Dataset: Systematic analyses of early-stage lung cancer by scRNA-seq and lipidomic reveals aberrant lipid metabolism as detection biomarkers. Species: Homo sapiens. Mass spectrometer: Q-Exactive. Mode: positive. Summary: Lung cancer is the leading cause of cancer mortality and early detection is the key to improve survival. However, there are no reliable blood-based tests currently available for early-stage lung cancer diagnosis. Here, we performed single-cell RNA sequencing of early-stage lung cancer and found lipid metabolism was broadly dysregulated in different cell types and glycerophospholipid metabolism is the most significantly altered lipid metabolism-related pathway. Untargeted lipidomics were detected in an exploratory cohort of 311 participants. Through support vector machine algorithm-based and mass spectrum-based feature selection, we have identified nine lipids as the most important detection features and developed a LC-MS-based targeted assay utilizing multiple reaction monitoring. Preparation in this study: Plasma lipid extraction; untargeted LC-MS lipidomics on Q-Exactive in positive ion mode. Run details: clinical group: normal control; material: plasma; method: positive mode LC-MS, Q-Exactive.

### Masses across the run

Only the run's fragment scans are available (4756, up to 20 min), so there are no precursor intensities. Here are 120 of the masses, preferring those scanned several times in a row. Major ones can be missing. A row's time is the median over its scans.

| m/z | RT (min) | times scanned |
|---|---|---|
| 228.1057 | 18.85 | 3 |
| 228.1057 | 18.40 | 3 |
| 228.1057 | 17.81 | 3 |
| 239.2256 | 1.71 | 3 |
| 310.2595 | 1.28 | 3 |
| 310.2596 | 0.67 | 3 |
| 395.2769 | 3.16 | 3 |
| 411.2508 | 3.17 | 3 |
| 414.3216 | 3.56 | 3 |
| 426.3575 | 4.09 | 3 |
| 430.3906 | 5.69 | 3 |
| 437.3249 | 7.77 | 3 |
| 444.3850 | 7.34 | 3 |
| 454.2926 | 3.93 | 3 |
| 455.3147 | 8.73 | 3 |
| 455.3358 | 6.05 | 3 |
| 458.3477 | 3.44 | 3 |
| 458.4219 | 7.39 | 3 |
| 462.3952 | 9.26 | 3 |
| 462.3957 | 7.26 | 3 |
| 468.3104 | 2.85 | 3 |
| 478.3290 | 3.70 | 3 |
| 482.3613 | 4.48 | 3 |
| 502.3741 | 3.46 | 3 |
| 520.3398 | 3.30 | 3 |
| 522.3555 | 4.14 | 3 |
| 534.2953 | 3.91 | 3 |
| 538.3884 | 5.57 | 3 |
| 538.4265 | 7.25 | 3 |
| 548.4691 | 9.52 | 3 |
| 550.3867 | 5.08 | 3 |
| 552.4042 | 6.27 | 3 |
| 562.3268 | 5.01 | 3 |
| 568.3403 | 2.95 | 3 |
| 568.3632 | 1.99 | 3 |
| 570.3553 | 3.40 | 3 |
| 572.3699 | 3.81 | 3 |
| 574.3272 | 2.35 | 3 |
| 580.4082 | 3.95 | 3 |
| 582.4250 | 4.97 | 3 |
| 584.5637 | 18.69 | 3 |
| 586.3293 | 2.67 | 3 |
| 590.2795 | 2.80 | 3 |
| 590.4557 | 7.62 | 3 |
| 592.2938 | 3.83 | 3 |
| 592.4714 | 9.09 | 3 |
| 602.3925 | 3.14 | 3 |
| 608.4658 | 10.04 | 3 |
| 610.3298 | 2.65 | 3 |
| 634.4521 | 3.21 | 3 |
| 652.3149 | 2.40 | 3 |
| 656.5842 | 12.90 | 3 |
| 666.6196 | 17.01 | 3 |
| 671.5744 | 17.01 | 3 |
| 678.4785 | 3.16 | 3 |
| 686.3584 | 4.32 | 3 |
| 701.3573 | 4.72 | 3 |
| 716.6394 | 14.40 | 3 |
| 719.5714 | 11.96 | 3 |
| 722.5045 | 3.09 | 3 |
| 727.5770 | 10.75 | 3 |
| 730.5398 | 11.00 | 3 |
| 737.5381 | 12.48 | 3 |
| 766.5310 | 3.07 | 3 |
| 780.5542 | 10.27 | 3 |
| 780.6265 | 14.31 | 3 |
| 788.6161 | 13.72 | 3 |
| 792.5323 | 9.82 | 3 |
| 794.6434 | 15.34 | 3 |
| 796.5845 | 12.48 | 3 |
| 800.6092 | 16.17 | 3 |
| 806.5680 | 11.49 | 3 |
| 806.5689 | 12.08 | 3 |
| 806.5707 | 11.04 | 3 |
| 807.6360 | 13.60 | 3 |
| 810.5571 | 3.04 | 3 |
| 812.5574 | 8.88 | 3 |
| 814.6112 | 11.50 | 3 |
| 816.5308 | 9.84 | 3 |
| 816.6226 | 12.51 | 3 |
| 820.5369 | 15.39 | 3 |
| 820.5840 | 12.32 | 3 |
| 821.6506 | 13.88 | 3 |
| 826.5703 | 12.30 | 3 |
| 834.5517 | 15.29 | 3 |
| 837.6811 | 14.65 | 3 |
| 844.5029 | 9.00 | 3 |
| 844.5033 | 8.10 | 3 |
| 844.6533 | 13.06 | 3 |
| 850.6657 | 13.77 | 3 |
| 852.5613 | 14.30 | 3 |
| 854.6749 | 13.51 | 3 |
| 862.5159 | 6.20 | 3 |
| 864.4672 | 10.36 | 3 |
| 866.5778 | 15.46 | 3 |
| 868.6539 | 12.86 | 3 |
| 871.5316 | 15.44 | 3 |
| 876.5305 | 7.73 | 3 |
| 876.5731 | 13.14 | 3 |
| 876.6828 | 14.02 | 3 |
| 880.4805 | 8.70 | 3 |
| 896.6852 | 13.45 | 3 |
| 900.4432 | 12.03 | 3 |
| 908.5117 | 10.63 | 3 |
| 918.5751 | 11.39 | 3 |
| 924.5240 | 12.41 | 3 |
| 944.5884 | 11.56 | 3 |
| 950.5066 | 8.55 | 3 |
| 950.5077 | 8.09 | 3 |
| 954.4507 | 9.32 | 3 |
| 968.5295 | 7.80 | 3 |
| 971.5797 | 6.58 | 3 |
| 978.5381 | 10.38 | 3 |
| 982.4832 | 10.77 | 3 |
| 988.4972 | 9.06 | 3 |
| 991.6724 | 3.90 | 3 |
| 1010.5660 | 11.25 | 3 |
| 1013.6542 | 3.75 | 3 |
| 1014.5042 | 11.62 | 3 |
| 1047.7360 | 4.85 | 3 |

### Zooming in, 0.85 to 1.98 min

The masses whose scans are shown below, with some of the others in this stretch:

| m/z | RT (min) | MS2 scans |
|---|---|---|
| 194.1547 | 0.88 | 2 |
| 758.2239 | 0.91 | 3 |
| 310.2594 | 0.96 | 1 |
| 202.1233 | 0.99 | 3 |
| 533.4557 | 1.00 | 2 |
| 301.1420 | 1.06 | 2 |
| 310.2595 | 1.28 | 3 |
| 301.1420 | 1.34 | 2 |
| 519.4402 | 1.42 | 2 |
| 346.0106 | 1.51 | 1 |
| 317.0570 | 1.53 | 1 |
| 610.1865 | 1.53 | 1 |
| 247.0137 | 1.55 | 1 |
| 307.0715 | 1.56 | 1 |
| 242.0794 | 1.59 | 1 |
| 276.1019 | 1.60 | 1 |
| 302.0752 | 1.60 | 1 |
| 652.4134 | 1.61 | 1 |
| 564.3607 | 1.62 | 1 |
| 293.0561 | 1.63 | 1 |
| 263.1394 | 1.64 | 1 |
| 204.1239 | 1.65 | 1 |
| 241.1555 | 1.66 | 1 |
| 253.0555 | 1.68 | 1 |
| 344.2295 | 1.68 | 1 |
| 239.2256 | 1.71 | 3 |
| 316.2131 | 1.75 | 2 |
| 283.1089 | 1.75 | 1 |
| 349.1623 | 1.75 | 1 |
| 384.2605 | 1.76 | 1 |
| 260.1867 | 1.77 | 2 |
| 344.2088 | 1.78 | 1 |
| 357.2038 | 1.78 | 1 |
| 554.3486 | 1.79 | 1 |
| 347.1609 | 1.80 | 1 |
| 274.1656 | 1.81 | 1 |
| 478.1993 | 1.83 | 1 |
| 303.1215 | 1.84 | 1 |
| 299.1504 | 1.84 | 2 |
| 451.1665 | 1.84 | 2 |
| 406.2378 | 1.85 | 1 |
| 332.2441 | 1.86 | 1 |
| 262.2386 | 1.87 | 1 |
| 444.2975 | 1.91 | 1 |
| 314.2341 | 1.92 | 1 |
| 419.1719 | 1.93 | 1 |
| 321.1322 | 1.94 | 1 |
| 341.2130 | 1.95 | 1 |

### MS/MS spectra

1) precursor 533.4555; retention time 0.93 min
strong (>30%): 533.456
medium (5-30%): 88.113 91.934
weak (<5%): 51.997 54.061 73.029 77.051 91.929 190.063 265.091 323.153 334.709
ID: The ion is C32H62NaO4+. This ion alone may not settle the call.

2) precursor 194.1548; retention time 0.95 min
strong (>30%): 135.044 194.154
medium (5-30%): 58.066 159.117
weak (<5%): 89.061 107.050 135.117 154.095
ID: Ion C12H20NO+, likely [M+H]+ of C12H19NO; structure open.

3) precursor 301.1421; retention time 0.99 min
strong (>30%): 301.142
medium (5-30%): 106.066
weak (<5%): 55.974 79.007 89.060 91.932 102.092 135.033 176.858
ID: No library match. No confident formula. Small ions: 106.066 C7H8N+, 89.060 C4H9O2+.

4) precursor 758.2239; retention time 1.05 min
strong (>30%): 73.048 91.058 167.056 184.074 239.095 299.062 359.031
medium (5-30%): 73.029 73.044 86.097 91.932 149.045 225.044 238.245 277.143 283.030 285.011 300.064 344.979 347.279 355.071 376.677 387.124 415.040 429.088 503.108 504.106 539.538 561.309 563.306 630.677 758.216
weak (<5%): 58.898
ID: Likely siloxane background ion.

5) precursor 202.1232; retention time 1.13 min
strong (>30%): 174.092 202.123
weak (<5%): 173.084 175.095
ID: Tentatively 6-ethoxy-2,4-dimethylquinoline, CCOc1ccc2nc(C)cc(C)c2c1 (C13H15NO, [M+H]+).
Assigned peaks: 174.092 = C11H12NO+ | 202.123 = C13H16NO+ (precursor)
Possible structures for C13H15NO [M+H]+ (probability): 6-ethoxy-2,4-dimethylquinoline, CCOc1ccc2nc(C)cc(C)c2c1: 0.66 | something else: 0.34

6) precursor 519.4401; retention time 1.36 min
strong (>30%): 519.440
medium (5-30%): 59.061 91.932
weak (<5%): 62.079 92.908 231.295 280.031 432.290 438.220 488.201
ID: The ion is C31H60NaO4+. This ion alone may not settle the call.

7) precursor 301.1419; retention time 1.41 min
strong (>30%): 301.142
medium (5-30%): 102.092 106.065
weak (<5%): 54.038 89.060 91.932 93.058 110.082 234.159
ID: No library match. No confident formula. Small ions: 106.065 C7H8N+, 89.060 C4H9O2+.

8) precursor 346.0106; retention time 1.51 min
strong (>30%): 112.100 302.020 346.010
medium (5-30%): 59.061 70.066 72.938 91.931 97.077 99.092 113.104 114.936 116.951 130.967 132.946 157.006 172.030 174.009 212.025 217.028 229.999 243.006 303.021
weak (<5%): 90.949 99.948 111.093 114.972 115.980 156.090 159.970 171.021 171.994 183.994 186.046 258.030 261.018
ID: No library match. No confident formula. Precursor loses CO2 to 302.020. Small ions: 99.092 C5H11N2+, 97.077 C5H9N2+, 70.066 C4H8N+, 59.061 C2H7N2+.

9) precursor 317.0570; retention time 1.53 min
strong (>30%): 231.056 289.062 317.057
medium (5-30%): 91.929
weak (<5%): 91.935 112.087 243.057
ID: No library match. Tentative formulas, best first: C12H15Cl2N4O2+, score 0.09. Precursor loses CO to 289.062, C3H2O3 to 231.056.

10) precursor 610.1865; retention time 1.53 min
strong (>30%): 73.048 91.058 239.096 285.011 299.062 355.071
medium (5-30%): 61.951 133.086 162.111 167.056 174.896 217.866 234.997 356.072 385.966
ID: Likely siloxane background ion.

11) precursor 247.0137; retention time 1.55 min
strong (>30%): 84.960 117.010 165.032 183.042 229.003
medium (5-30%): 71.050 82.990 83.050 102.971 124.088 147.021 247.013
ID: Ion C5H13O7P2+, likely [M+H]+ of C5H12O7P2; structure open.
Assigned peaks: 71.050 = C4H7O+ | 82.990 = H4O3P+ | 83.050 = C5H7O+ | 147.021 = C5H8O3P+ | 165.032 = C5H10O4P+ | 229.003 = C5H11O6P2+ | 247.013 = C5H13O7P2+ (precursor)

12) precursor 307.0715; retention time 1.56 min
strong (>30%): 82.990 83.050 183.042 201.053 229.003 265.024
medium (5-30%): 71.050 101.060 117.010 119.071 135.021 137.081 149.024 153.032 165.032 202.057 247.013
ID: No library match. No confident formula. Precursor loses C3H6 to 265.024. Small ions: 119.071 C5H11O3+.

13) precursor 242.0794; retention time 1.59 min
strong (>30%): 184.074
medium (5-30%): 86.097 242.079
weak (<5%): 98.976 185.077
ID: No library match. Tentative formulas, best first: C7H17NO6P+, score 0.37. Small ions: 86.097 C5H12N+.

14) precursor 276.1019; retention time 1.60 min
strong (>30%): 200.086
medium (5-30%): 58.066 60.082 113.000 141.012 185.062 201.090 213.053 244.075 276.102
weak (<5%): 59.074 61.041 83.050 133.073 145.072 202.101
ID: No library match. Tentative formulas, best first: C10H18N3O4S+, score 0.34. Precursor loses CH4O to 244.075. Small ions: 60.082 C3H10N+, 58.066 C3H8N+.

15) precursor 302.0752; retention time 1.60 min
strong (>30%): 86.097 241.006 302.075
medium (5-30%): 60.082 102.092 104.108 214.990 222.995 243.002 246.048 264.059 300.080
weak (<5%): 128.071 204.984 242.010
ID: Tentative composition C18H9FN3O+. May be an in-source fragment.

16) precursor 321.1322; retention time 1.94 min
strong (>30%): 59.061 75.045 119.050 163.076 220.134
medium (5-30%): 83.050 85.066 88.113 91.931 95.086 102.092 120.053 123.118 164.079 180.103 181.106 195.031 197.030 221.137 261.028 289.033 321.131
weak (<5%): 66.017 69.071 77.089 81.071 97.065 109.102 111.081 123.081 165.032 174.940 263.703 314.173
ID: Ion C15H22NaO6+, likely [M+Na]+ of C15H22O6; structure open. This ion alone may not settle the call.
Assigned peaks: 69.071 = C5H9+ | 75.045 = C3H7O2+ | 81.071 = C6H9+ | 83.050 = C5H7O+ | 85.066 = C5H9O+ | 95.086 = C7H11+ | 109.102 = C8H13+ | 119.050 = C8H7O+ | 123.081 = C8H11O+ | 123.118 = C9H15+ | 163.076 = C10H11O2+ | 195.031 = C9H7O5+ | 321.131 = C15H22NaO6+ (precursor)

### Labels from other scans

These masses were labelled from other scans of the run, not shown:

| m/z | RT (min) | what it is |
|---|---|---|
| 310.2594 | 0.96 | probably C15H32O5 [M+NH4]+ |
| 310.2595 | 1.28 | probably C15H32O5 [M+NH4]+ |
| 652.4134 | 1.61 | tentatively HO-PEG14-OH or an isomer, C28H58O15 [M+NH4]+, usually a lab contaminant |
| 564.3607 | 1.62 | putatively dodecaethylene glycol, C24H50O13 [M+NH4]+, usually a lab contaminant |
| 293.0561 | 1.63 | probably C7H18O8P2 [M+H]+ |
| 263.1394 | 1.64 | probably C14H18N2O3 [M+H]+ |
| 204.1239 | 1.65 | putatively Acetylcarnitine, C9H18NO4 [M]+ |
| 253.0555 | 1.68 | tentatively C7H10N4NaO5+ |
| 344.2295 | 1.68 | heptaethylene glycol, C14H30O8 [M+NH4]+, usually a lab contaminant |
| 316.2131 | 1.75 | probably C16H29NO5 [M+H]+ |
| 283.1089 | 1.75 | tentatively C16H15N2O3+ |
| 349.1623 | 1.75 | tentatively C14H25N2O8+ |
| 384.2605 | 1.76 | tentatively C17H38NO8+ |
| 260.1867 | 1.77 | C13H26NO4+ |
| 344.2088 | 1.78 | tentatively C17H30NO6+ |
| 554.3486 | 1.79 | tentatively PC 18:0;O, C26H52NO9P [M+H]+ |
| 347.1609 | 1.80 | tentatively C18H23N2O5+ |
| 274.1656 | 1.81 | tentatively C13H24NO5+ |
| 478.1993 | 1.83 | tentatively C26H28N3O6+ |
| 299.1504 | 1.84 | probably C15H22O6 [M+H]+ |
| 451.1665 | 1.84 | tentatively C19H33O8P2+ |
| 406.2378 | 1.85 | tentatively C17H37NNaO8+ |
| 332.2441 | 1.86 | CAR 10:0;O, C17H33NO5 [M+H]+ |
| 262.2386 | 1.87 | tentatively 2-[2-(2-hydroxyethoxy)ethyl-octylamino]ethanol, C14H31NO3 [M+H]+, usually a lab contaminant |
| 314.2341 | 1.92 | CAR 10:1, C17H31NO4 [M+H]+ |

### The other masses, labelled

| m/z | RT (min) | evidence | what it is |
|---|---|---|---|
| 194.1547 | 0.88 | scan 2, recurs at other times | probably C12H19NO [M+H]+ (perhaps background, or a peak's tail) |
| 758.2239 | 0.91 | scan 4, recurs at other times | probably a siloxane background ion (perhaps background, or a peak's tail) |
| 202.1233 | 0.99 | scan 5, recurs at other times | tentatively 6-ethoxy-2,4-dimethylquinoline, C13H15NO [M+H]+ (perhaps background, or a peak's tail) |
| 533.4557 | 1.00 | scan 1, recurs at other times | probably C32H62NaO4+ (perhaps background, or a peak's tail) |
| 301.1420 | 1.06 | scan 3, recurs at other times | unlabelled (perhaps background, or a peak's tail) |
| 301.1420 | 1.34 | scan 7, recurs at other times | unlabelled (perhaps background, or a peak's tail) |
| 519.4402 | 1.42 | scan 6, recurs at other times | probably C31H60NaO4+ (perhaps background, or a peak's tail) |
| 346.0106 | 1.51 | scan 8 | unlabelled |
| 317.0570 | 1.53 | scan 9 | unlabelled |
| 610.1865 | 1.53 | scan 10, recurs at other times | probably a siloxane background ion (perhaps background, or a peak's tail) |
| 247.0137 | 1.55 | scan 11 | probably C5H12O7P2 [M+H]+ |
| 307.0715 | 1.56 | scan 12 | unlabelled |
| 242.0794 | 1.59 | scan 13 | unlabelled |
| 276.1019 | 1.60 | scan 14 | unlabelled |
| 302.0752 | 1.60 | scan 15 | tentatively C18H9FN3O+ |
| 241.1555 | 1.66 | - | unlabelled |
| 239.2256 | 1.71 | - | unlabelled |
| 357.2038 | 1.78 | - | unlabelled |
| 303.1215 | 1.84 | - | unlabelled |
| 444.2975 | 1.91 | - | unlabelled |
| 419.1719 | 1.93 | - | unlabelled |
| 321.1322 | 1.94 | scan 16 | probably C15H22O6 [M+Na]+ |
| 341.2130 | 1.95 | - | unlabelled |